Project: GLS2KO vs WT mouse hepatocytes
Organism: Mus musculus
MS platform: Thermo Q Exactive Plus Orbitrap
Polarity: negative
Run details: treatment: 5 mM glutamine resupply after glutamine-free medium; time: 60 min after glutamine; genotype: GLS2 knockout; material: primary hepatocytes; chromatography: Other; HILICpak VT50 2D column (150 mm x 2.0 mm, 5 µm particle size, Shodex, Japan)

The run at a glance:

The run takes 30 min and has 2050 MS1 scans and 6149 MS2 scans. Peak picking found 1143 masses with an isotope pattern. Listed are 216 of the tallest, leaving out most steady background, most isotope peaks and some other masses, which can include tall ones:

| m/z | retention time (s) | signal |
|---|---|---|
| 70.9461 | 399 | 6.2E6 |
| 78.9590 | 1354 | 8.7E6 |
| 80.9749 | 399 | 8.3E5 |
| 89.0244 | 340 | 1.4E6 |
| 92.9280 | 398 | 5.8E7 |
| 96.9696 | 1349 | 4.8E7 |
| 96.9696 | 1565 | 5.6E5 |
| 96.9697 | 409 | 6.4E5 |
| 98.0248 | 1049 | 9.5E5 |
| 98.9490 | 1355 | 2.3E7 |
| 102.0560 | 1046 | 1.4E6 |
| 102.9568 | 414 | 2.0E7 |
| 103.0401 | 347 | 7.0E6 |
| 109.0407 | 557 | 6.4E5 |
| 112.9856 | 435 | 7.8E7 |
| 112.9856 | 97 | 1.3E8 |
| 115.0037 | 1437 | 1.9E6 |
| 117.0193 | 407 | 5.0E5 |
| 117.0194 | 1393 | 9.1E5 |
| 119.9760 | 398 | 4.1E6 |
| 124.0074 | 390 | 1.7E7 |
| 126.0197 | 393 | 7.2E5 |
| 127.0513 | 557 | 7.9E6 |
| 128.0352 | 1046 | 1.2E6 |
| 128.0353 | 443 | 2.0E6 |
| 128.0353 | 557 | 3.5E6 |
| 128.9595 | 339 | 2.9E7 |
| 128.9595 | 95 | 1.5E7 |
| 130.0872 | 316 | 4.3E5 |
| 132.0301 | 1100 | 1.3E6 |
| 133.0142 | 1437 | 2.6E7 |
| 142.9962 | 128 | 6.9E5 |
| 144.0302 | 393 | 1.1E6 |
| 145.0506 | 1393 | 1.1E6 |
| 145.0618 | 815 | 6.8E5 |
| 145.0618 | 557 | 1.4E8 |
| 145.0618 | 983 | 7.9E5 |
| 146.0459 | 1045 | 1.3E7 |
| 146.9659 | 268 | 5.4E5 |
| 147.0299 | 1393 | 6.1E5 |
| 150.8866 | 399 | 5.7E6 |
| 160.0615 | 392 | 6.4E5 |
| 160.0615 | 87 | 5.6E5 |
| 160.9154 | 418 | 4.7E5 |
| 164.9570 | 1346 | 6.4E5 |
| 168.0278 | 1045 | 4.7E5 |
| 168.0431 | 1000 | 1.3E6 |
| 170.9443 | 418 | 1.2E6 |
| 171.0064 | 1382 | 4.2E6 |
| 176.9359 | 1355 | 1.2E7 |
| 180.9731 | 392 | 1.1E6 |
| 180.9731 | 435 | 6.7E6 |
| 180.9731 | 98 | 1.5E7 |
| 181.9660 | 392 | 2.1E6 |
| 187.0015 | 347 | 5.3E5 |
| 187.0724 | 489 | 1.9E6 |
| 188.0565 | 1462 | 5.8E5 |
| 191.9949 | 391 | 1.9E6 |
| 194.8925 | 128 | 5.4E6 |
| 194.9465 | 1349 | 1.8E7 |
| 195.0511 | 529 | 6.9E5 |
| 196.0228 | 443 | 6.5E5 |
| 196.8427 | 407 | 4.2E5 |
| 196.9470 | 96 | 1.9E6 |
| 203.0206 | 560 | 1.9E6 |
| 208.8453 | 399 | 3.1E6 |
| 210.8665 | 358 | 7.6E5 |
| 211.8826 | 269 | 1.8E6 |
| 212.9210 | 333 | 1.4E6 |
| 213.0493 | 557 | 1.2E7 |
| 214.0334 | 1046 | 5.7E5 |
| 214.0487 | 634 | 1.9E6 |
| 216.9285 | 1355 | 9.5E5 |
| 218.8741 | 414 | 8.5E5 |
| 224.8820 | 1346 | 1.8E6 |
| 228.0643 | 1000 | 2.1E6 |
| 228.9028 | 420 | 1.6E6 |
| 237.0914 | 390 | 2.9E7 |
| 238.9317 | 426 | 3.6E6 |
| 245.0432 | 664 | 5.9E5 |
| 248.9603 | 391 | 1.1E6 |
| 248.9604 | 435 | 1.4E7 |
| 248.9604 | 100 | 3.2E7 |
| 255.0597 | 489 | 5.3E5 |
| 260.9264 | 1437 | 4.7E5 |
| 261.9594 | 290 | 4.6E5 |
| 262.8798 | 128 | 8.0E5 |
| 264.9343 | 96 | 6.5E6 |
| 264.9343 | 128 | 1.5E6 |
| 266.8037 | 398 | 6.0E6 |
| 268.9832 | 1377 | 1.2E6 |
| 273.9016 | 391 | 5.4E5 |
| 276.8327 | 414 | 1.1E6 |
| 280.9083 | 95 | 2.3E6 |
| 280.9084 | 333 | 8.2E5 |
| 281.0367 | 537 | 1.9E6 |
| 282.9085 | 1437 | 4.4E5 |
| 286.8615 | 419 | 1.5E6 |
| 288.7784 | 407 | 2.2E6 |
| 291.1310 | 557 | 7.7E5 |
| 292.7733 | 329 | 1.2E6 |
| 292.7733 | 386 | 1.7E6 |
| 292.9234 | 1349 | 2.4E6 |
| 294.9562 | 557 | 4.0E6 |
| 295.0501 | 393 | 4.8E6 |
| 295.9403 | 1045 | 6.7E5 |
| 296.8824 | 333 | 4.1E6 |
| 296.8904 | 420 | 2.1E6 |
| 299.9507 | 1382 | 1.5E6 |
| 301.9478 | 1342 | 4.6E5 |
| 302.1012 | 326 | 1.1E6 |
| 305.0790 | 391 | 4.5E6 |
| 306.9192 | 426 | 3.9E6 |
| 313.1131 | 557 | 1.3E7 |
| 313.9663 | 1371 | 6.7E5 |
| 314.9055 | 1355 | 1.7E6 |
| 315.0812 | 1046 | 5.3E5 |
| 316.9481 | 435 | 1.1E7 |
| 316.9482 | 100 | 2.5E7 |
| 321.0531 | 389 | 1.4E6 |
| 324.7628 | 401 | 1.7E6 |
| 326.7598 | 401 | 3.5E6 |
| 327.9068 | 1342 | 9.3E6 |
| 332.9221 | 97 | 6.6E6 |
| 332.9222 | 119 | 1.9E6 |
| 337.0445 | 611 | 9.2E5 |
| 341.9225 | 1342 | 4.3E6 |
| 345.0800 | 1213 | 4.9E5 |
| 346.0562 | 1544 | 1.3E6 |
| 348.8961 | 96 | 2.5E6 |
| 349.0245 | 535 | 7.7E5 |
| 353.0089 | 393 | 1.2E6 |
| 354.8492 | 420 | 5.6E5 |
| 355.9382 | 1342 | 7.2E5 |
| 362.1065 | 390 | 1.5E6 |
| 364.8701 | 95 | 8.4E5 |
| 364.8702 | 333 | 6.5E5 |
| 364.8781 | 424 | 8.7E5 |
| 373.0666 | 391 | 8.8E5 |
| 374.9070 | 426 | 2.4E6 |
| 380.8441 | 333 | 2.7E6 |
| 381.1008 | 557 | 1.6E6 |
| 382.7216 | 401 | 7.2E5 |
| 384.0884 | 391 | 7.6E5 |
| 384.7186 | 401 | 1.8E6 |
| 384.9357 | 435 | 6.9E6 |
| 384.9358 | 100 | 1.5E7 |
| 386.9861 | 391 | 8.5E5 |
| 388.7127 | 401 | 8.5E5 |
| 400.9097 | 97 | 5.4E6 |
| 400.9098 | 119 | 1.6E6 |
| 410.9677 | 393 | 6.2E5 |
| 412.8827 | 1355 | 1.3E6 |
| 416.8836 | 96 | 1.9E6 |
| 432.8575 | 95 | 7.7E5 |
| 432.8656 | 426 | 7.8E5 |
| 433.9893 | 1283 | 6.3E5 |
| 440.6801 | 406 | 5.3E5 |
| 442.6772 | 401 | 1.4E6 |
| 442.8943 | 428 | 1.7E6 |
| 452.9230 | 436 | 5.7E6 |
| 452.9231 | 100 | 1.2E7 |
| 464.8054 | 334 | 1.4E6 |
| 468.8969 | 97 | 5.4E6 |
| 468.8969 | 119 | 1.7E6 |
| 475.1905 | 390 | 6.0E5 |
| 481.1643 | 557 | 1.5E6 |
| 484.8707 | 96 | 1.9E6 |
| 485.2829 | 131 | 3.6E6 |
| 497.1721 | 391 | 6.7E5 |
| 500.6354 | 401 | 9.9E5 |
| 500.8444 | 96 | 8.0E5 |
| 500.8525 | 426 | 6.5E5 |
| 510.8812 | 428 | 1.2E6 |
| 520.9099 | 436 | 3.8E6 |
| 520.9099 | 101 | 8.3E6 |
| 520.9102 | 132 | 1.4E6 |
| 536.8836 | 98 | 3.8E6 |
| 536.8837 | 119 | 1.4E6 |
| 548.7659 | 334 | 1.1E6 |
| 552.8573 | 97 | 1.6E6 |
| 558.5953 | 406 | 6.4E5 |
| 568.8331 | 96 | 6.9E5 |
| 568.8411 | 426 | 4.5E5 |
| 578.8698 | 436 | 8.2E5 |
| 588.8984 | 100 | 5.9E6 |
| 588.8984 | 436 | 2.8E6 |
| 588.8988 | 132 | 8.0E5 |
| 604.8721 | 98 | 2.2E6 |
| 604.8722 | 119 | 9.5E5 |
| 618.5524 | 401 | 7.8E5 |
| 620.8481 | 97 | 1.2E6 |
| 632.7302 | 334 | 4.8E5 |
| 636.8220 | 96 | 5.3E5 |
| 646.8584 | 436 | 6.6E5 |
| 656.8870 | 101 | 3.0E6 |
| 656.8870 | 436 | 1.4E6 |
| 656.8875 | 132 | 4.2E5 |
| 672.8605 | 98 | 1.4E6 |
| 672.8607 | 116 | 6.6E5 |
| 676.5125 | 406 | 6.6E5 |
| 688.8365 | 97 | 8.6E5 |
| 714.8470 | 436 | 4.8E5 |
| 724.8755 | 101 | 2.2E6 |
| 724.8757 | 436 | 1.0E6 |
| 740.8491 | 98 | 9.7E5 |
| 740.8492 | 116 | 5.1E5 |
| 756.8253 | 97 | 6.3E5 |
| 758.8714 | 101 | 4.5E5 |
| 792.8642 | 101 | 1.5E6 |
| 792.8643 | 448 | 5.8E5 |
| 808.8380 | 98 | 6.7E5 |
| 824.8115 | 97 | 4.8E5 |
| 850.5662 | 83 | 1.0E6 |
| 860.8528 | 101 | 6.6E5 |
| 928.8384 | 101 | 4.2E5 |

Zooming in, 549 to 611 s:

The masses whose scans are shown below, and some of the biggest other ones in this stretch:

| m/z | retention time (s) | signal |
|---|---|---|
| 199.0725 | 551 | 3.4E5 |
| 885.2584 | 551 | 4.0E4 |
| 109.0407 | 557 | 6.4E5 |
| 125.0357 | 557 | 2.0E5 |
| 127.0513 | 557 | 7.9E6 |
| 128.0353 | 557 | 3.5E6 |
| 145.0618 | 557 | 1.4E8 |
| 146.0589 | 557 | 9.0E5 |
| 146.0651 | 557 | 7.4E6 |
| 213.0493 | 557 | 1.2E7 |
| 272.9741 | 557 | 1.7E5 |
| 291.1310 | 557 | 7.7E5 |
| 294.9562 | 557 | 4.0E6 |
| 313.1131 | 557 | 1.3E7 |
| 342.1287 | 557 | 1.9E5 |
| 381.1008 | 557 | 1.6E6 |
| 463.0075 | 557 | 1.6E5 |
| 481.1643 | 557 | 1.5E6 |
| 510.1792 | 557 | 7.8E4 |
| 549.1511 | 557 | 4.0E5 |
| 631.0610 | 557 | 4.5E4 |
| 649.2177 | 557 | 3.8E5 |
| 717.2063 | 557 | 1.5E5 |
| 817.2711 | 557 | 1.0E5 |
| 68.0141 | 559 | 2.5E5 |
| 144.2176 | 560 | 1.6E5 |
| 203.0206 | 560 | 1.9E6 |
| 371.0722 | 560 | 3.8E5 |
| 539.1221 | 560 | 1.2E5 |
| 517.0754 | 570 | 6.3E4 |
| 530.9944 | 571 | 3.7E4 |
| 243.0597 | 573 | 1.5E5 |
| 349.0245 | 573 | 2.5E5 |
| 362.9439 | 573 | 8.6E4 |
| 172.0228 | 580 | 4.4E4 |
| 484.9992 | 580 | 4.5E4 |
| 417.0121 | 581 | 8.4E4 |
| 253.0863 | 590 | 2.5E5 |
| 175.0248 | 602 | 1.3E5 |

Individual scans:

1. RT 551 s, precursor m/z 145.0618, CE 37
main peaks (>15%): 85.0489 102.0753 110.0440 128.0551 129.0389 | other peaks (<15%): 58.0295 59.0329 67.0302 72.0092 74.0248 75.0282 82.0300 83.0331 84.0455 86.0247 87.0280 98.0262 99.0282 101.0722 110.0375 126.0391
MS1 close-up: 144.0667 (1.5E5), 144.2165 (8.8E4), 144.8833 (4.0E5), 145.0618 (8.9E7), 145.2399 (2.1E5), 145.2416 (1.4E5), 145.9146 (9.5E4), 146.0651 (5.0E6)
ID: C5H9N2O3-; most likely C5H10N2O3 as [M-H]-. No structure assigned. Some main peaks are unassigned, so the spectrum may be mixed.

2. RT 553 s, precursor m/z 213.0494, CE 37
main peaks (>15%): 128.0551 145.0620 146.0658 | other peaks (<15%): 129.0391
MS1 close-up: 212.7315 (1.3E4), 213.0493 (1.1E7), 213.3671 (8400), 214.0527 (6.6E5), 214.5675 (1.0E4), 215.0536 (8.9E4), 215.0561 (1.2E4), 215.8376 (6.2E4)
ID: Elutes with scan 1, and together they fit one molecule, C5H10N2O3, as [M-H]- there and [M-H+HCOONa]- here. The ion is then C6H10N2NaO5-.

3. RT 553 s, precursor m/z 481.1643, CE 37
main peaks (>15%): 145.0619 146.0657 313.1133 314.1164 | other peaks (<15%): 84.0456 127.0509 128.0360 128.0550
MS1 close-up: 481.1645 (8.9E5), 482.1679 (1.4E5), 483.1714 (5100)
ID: Unassigned.

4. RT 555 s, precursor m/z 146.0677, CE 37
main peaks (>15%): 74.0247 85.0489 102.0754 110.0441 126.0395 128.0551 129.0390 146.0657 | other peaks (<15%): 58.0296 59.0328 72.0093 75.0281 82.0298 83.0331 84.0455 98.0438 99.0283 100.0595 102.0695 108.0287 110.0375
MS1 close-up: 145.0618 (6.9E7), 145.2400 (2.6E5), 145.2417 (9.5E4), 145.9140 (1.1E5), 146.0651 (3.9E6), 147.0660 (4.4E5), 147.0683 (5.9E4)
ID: Not annotated.

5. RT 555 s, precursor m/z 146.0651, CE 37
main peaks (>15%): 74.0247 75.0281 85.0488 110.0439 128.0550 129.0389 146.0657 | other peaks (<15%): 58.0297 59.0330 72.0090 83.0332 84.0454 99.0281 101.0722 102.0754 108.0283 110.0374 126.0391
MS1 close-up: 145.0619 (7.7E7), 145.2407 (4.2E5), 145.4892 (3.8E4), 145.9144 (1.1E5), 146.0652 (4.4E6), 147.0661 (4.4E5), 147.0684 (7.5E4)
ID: Composition C5H9N2O3-; not identified further. What was isolated is the M+1 isotope of that ion.

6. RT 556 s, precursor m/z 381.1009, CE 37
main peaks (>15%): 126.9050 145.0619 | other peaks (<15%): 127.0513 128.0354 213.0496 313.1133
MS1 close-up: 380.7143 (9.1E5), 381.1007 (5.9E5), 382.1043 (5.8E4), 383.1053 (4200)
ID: No confident match or formula. The spectrum may be mixed.

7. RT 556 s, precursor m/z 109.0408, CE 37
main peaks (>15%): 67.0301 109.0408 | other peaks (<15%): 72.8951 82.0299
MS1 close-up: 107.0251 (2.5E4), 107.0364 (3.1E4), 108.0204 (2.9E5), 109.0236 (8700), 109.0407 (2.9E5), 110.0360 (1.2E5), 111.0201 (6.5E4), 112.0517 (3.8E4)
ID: C5H5N2O-; most likely C5H6N2O as [M-H]-. No structure assigned.
Structure candidates for C5H6N2O [M-H]-, most likely first: 1-Acetylimidazole, CC(=O)n1ccnc1, p=0.27 | not listed, p=0.73
Peak assignments: 109.0408: precursor | 82.0299: C4H4NO- loss of HCN | 67.0301: C3H3N2- loss of C2H2O

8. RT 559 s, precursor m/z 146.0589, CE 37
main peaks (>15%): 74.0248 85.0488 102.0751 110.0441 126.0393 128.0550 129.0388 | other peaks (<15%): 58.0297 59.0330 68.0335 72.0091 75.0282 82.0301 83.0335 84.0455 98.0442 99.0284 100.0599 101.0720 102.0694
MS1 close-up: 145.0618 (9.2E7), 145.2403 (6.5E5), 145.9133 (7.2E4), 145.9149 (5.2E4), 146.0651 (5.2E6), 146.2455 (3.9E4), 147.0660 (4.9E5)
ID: No annotation. The spectrum may be mixed.

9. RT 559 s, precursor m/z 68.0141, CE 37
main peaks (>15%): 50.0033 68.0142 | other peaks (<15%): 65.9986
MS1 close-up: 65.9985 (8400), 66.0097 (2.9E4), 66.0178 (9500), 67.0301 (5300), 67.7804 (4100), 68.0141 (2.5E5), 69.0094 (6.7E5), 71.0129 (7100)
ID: Composition C3H2NO-; not identified further. This ion alone may not settle the call.
Peak assignments: 68.0142: precursor | 50.0033: C3N- loss of H2O

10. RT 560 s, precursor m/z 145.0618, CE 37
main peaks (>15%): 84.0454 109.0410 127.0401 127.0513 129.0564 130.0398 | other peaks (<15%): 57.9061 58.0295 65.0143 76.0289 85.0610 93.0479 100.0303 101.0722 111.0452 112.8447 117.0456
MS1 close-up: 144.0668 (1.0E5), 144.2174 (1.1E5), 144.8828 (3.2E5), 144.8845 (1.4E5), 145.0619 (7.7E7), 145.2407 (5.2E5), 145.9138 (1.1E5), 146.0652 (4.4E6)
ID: Composition C5H9N2O3-; not identified further.

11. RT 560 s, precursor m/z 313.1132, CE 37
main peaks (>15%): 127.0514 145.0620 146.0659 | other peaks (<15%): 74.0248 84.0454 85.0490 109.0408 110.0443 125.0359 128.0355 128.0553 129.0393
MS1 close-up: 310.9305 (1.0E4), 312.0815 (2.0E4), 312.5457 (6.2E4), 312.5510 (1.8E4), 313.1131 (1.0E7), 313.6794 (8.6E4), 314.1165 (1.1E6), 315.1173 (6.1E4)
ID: Comes out with scan 1, and together they fit one molecule, C5H10N2O3, as [M-H]- there and [2M+Na-2H]- here. Going by this scan only: Unknown.

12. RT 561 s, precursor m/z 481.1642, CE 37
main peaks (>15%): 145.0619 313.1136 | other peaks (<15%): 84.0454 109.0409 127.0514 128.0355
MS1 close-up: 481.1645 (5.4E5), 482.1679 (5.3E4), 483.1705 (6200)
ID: Probably not a sample metabolite as such: magnesium adduct ion, MgC15H29N4O12-.

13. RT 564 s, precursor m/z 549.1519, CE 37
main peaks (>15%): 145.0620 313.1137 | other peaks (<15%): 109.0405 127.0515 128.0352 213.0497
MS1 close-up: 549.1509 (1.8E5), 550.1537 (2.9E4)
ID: Tentative formulas, best first: C28H25N2O10-, score 0.54. The first would be C28H26N2O10 as [M-H]-. If C28H25N2O10-: assigned ions: 145.0620 C5H9N2O3-, 127.0515 C5H7N2O2-.

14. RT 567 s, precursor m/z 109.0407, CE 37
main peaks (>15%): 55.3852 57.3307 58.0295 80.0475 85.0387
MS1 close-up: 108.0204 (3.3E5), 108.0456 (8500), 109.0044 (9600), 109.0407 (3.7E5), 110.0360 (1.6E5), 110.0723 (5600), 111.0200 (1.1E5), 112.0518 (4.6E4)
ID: Appears at about the same time as scan 10, which has this ion among its fragments, so it may be a piece formed before the scan. From this scan alone: Tentative composition C5H5N2O-. Some main peaks are unassigned, so the spectrum may be mixed.

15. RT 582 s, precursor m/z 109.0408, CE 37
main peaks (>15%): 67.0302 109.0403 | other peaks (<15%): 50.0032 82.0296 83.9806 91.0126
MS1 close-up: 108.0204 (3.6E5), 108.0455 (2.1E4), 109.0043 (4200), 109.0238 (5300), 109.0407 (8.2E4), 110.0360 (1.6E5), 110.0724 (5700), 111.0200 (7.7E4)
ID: This mass peaks at the same time as that of scan 10, whose fragments include this mass, so it may be a piece broken off in the ion source. From this scan alone: C5H5N2O-; most likely C5H6N2O as [M-H]-. No structure assigned.
Structure candidates for C5H6N2O [M-H]-, most likely first: N-[(Z)-2-cyanoethenyl]acetamide, CC(=O)NC=CC#N, p=0.15 | N-(1-cyanoethenyl)acetamide, C=C(C#N)NC(C)=O, p=0.12 | 1-Acetylimidazole, CC(=O)n1ccnc1, p=0.04 | not listed, p=0.69
Peak assignments: 109.0403: precursor | 82.0296: C4H4NO- loss of HCN | 67.0302: C3H3N2- loss of C2H2O | 50.0032: C3N- loss of C2H5NO

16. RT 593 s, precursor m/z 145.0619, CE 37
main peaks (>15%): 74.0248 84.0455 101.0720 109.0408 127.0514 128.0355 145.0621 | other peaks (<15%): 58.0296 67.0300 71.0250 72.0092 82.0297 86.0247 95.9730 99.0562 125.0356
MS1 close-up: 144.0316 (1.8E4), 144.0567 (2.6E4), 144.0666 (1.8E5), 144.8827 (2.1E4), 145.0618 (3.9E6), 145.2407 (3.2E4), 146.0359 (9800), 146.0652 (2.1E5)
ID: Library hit: Glutamine; C5H10N2O3; [M-H]-; O=C(O)C(N)CCC(=N)O. Could also be Ala-gly (CC(N)C(=O)NCC(=O)O).
Peak assignments: 145.0621: precursor | 128.0355: C5H6NO3- loss of NH3 | 127.0514: C5H7N2O2- loss of H2O | 109.0408: C5H5N2O- loss of 2 H2O | 101.0720: C4H9N2O- loss of CO2 | 84.0455: C4H6NO- loss of CH3NO2 | 74.0248: C2H4NO2- loss of C3H5NO | 72.0092: C2H2NO2- loss of C3H7NO | 58.0296: C2H4NO- loss of C3H5NO2

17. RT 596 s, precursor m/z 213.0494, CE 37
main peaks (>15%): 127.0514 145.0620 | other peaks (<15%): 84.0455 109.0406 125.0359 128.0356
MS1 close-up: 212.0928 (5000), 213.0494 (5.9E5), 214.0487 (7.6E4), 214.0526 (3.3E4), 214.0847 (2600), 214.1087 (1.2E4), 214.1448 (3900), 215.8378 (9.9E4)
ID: Appears at about the same time as scan 16, and the two masses fit one molecule, C5H10N2O3, as [M-H]- there and [M-H+HCOONa]- here. [M-H+HCOONa]- of C5H10N2O3, probably Glutamine, NC(=O)CCC(N)C(=O)O. This ion alone may not settle the call.
Peak assignments: 145.0620: C5H9N2O3- loss of CHNaO2 | 128.0356: C5H6NO3- loss of CH4NNaO2 | 127.0514: C5H7N2O2- loss of CH3NaO3

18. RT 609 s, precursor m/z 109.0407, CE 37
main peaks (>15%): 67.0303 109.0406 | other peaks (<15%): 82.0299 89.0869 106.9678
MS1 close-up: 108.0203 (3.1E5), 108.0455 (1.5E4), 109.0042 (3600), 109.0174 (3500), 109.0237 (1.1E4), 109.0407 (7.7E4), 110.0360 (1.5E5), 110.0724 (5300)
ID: This mass peaks at the same time as that of scan 16, whose fragments include this mass, so it may be a piece broken off in the ion source. From this scan alone: C5H5N2O-; most likely C5H6N2O as [M-H]-. No structure assigned.
Structure candidates for C5H6N2O [M-H]-, most likely first: 1-Acetylimidazole, CC(=O)n1ccnc1, p=0.27 | not listed, p=0.73
Peak assignments: 109.0406: precursor | 82.0299: C4H4NO- loss of HCN | 67.0303: C3H3N2- loss of C2H2O

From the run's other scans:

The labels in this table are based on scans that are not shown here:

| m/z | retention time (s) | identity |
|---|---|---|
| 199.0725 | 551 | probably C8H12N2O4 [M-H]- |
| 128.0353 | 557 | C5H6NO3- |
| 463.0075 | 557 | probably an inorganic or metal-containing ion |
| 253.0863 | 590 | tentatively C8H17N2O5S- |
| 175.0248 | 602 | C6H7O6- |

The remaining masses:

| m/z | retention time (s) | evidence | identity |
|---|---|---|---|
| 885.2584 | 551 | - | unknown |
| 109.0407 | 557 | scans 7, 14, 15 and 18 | probably C5H6N2O [M-H]- |
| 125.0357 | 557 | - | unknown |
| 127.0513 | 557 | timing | probably [M-H-H2O]- of the molecule that gives 145.0618 (putatively Glutamine or an isomer) |
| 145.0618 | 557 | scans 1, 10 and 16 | putatively Glutamine or an isomer, C5H10N2O3 [M-H]- |
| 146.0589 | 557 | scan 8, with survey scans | probably an isotope peak of 145.0618 |
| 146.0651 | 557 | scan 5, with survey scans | probably an isotope peak of 145.0618 |
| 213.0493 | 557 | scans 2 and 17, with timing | probably [M-H+HCOONa]- of the molecule that gives 145.0618 (putatively Glutamine or an isomer) |
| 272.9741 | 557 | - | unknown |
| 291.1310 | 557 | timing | probably [2M-H]- of the molecule that gives 145.0618 (putatively Glutamine or an isomer) |
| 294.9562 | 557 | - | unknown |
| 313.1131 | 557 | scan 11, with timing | probably [2M+Na-2H]- of the molecule that gives 145.0618 (putatively Glutamine or an isomer) |
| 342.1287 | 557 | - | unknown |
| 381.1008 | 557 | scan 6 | unknown |
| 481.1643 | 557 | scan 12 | probably a magnesium adduct ion |
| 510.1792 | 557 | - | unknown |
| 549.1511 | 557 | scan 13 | unknown |
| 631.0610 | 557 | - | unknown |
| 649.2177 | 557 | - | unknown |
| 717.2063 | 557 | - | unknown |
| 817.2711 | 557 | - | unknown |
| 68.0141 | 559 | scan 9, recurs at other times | probably C3H2NO- (perhaps background, or a peak's tail) |
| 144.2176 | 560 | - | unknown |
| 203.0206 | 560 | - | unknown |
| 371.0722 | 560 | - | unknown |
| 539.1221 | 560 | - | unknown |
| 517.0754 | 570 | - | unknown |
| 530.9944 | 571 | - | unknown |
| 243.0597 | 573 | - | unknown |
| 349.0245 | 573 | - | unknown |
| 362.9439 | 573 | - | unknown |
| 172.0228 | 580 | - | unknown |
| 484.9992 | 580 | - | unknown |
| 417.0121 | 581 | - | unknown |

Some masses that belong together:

- At 557 s, 5 masses probably come from one molecule, putatively Glutamine or an isomer (C5H10N2O3): 145.0618 [M-H]-, 213.0493 [M-H+HCOONa]-, 127.0513 [M-H-H2O]-, 291.1310 [2M-H]- and 313.1131 [2M+Na-2H]-.